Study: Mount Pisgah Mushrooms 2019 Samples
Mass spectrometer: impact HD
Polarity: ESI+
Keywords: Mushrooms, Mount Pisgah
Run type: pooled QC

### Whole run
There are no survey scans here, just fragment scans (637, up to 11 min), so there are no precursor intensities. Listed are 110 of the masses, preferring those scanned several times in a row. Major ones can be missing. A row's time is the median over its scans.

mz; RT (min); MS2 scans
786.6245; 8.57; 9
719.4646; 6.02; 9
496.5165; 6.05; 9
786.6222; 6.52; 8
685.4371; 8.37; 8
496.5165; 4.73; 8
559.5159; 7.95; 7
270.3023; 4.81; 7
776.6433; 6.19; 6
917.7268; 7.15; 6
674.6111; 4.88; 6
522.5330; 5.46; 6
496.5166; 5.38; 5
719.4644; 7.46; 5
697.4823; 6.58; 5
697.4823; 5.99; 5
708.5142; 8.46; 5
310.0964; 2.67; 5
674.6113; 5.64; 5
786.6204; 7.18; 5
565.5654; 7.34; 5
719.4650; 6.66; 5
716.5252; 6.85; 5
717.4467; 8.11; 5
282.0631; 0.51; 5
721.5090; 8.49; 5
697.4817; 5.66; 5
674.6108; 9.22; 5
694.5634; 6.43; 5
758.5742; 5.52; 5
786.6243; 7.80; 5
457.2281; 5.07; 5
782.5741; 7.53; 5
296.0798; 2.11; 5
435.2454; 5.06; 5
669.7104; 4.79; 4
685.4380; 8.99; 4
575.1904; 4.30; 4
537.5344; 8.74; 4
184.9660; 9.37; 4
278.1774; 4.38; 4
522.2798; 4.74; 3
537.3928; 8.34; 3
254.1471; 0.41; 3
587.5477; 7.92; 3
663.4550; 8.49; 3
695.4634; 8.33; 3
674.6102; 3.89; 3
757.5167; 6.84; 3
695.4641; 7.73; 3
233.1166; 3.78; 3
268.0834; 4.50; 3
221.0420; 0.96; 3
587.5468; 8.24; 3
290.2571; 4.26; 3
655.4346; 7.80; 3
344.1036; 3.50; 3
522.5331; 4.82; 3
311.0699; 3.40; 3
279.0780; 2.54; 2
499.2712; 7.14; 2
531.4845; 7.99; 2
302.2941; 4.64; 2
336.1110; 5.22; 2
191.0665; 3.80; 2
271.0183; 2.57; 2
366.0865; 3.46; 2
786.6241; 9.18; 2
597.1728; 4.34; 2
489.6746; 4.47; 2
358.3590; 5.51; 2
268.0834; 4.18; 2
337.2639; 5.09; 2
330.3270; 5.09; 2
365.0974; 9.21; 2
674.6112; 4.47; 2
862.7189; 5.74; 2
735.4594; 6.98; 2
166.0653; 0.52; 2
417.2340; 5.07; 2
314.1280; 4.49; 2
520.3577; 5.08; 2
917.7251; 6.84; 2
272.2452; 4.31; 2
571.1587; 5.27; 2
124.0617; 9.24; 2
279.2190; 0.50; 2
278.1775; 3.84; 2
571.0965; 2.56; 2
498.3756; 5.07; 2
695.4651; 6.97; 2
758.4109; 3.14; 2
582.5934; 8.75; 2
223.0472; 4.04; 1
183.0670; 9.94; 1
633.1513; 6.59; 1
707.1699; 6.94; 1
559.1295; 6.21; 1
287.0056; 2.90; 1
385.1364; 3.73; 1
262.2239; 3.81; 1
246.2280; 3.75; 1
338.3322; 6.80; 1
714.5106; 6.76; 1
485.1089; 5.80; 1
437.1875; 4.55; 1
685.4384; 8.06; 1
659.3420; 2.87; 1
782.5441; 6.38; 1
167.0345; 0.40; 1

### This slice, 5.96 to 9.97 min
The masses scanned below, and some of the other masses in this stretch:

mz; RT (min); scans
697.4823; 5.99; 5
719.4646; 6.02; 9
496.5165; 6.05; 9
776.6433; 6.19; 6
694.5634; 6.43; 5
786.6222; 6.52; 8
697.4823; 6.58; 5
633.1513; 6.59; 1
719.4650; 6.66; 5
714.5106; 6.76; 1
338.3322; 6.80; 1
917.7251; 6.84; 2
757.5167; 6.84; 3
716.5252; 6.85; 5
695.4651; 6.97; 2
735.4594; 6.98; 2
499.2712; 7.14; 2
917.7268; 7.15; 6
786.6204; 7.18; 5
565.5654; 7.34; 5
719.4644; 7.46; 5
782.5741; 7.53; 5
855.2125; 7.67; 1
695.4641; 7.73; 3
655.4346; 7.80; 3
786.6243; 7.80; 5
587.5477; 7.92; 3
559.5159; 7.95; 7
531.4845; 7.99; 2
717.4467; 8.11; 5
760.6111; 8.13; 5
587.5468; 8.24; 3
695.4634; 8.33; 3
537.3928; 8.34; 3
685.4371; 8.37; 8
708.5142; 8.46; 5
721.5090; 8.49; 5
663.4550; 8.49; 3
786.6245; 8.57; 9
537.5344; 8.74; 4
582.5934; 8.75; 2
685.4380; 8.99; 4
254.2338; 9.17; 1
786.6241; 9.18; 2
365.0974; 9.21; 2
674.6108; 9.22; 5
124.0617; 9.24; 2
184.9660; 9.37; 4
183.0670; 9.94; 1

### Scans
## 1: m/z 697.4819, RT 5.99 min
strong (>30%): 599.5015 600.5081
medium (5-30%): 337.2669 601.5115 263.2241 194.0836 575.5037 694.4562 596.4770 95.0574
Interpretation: C39H70O8P+; most likely C39H69O8P as [M+H]+. No structure assigned. Class: Glycerophospholipids.
Peak assignments:
  600.5081: C39H68O4+•
  599.5015: C39H67O4+ loss of H3PO4
  575.5037: C37H67O4+ loss of C2H3O4P

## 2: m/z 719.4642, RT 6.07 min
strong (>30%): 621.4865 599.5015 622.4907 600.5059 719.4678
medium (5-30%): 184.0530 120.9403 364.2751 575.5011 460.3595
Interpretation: Elutes with scan 1, and the two masses fit one molecule, C39H69O8P, as [M+H]+ there and [M+Na]+ here. That would make the ion C39H69NaO8P+.
Peak assignments:
  719.4678: C39H69NaO8P+ precursor
  622.4907: C39H67NaO4+•
  621.4865: C39H66NaO4+ loss of H3PO4
  599.5015: C37H68NaO4+ loss of C2HO4P

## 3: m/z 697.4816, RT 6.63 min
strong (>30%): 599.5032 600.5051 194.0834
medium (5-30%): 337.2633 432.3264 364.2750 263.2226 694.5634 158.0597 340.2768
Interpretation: C39H70O8P+; most likely C39H69O8P as [M+H]+. No structure assigned. Class: Glycerophospholipids.
Peak assignments:
  599.5032: C39H67O4+ loss of H3PO4
  340.2768: C24H36O+•
  263.2226: C14H31O4+

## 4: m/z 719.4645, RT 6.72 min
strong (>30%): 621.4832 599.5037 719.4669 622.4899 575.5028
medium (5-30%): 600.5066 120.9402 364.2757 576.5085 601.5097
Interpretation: Elutes with scan 3, and together they fit one molecule, C39H69O8P, as [M+H]+ there and [M+Na]+ here. That would make the ion C39H69NaO8P+.
Peak assignments:
  719.4669: C39H69NaO8P+ precursor
  622.4899: C39H67NaO4+•
  621.4832: C39H66NaO4+ loss of H3PO4
  599.5037: C37H68NaO4+ loss of C2HO4P

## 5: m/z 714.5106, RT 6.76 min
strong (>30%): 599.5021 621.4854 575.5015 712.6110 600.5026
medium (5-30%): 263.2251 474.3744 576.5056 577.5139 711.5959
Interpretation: Likely the lipid PE 34:3 (C39H72NO8P, [M+H]+). A better scan would help confirm this.
Peak assignments:
  621.4854: C34H70O7P+ loss of C5H3NO
  575.5015: C37H67O4+ loss of C2H6NO4P
  263.2251: C17H29NO+•

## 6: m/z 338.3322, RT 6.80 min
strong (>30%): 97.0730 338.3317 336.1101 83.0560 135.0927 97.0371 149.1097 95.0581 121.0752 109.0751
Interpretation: Small ions: 121.0752 C7H9N2+. Formula: undetermined. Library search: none.

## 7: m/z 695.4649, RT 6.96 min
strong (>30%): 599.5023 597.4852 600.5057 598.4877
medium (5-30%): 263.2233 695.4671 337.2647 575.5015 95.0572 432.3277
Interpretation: Likely the lipid PA 36:5 (C39H67O8P, [M+H]+). A better scan would help confirm this.
Peak assignments:
  695.4671: C39H68O8P+ precursor
  599.5023: C39H67O4+ loss of HO4P
  597.4852: C39H65O4+ loss of H3PO4
  575.5015: C37H67O4+ loss of C2HO4P

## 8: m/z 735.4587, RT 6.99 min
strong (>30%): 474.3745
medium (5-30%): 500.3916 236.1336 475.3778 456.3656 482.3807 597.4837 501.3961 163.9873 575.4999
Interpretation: Best ion formula, uncertain: C39H69NaO9P+. A better scan would help confirm this.

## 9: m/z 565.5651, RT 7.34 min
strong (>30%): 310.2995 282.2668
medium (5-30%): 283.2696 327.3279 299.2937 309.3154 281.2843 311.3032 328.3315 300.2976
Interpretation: Ranked ion formulas (unconfirmed): C36H73N2O2+ 0.31. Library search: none.

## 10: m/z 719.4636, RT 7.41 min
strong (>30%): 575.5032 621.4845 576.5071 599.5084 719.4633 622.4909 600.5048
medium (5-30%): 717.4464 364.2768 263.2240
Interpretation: C39H69NaO8P+; most likely C39H69O8P as [M+Na]+. No structure assigned. Class: Glycerophospholipids. A better scan would help confirm this.
Peak assignments:
  719.4633: C39H69NaO8P+ precursor
  622.4909: C39H67NaO4+•
  621.4845: C39H66NaO4+ loss of H3PO4
  364.2768: C26H36O+•

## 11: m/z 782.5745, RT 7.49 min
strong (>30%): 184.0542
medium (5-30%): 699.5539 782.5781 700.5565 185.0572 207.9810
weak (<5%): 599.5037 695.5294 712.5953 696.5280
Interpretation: Best ion formula, uncertain: C44H81NO8P+. Another ion of the same compound would help confirm this. Much of the strong signal is not assigned to this ion.

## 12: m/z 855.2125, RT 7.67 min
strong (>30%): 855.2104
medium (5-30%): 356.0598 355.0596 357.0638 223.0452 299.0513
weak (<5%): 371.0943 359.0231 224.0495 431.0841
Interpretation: Ion formula C42H40NaO18+; adduct and structure open. A better scan would help confirm this.
Peak assignments:
  855.2104: C42H40NaO18+ precursor
  371.0943: C14H20NaO10+
  299.0513: C14H12NaO6+
  223.0452: C7H11O8+

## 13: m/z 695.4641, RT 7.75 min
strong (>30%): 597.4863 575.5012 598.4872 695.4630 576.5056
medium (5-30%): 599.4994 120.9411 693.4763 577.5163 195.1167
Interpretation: Likely the lipid PA 34:2 (C37H69O8P, [M+Na]+).
Peak assignments:
  695.4630: C37H69NaO8P+ precursor
  599.4994: C37H68NaO4+ loss of HO4P
  597.4863: C37H66NaO4+ loss of H3PO4
  575.5012: C35H68NaO4+ loss of C2HO4P
  195.1167: C15H15+

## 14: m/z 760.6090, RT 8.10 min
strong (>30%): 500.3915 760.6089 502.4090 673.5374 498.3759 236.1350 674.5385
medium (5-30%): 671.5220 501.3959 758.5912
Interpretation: Best ion formula, uncertain: C46H82NO7+. A better scan would help confirm this.

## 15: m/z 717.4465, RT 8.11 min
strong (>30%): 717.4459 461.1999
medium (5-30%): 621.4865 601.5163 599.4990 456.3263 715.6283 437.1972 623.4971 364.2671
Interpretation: Best ion formula, uncertain: C39H67NaO8P+. A better scan would help confirm this.

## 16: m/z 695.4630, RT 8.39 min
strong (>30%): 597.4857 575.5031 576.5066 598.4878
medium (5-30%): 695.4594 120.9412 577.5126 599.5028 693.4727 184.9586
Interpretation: Likely the lipid PA 34:2 (C37H69O8P, [M+Na]+).
Peak assignments:
  695.4594: C37H69NaO8P+ precursor
  599.5028: C37H68NaO4+ loss of HO4P
  597.4857: C37H66NaO4+ loss of H3PO4
  575.5031: C35H68NaO4+ loss of C2HO4P

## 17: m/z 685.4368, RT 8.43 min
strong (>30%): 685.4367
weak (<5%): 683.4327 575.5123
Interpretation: Ion formula C42H63NaO4P+; adduct and structure open. Another ion of the same compound would help confirm this.

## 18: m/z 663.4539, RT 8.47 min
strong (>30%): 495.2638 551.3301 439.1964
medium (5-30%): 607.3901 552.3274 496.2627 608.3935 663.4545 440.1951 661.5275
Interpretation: Likely Tris(2,4-di-tert-butylphenyl)phosphate, CC(C)(C)c1ccc(OP(=O)(Oc2ccc(C(C)(C)C)cc2C(C)(C)C)Oc2ccc(C(C)(C)C)cc2C(C)(C)C)c(C(C)(C)C)c1 (C42H63O4P, [M+H]+). Class: Organic phosphoric acids and derivatives.
Peak assignments:
  663.4545: C42H64O4P+ precursor
  607.3901: C38H56O4P+ loss of C4H8
  551.3301: C34H48O4P+ loss of C8H16
  495.2638: C30H40O4P+ loss of C12H24
Candidates for C42H63O4P [M+H]+, with the chance of each:
  0.82 Tris(2,4-di-tert-butylphenyl)phosphate, CC(C)(C)c1ccc(OP(=O)(Oc2ccc(C(C)(C)C)cc2C(C)(C)C)Oc2ccc(C(C)(C)C)cc2C(C)(C)C)c(C(C)(C)C)c1
  0.18 other

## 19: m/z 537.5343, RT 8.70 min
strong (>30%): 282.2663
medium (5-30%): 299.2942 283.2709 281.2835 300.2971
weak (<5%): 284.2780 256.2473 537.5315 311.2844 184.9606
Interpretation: Ranked ion formulas (unconfirmed): C34H69N2O2+ 0.08. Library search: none.

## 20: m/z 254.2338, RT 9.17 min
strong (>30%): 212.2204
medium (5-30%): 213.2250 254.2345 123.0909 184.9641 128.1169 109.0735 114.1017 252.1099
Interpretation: Small ions: 123.0909 C7H11N2+, 114.1017 C5H12N3+. Formula: undetermined. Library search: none.

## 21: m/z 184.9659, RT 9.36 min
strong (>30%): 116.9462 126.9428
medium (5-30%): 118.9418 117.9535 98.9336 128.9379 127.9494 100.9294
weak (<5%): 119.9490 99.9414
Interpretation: Reads as inorganic or metal-containing ion.

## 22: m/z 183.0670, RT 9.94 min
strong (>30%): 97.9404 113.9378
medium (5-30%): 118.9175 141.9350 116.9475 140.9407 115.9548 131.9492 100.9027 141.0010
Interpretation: Reads as inorganic or metal-containing ion.

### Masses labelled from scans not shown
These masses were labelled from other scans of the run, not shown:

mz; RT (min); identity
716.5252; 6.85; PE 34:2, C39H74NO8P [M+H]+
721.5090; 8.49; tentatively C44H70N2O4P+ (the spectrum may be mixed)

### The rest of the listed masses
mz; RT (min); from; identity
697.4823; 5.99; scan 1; probably C39H69O8P [M+H]+
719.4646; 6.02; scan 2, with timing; probably [M+Na]+ of the molecule that gives 697.4823 (C39H69O8P)
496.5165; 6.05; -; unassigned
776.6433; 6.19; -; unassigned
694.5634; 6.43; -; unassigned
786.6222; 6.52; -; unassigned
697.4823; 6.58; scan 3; probably C39H69O8P [M+H]+
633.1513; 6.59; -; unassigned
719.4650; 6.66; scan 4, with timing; probably [M+Na]+ of the molecule that gives 697.4823 (C39H69O8P)
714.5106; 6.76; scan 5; likely PE 34:3, C39H72NO8P [M+H]+
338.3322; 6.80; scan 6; unassigned
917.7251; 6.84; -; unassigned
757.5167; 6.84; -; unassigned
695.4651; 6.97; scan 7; likely PA 36:5, C39H67O8P [M+H]+
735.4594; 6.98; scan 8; tentatively C39H69NaO9P+
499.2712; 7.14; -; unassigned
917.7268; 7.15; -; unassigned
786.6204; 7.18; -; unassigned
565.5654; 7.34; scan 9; unassigned
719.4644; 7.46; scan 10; probably C39H69O8P [M+Na]+
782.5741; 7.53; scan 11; tentatively C44H81NO8P+ (the spectrum may be mixed)
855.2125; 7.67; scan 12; probably C42H40NaO18+
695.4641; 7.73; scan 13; likely PA 34:2, C37H69O8P [M+Na]+
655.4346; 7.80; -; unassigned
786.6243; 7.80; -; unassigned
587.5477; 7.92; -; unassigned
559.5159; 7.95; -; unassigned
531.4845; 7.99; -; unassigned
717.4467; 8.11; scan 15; tentatively C39H67NaO8P+
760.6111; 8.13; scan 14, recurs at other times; tentatively C46H82NO7+ (perhaps background, or a peak's tail)
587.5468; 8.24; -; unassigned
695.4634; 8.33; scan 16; likely PA 34:2, C37H69O8P [M+Na]+
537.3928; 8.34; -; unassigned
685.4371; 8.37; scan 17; probably C42H63NaO4P+
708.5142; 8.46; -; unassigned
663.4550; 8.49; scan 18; likely Tris(2,4-di-tert-butylphenyl)phosphate, C42H63O4P [M+H]+, usually a lab contaminant
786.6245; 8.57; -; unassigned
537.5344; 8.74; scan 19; unassigned
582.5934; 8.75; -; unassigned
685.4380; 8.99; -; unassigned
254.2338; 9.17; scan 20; unassigned
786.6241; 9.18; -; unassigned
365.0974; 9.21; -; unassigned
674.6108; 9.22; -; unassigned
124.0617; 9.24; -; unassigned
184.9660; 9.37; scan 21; probably an inorganic or metal-containing ion
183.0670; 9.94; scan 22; probably an inorganic or metal-containing ion

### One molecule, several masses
- At 5.99 min, 2 masses probably come from one molecule, C39H69O8P: 697.4823 [M+H]+ and 719.4646 [M+Na]+.
- At 6.58 min, 2 masses probably come from one molecule, C39H69O8P: 697.4823 [M+H]+ and 719.4650 [M+Na]+.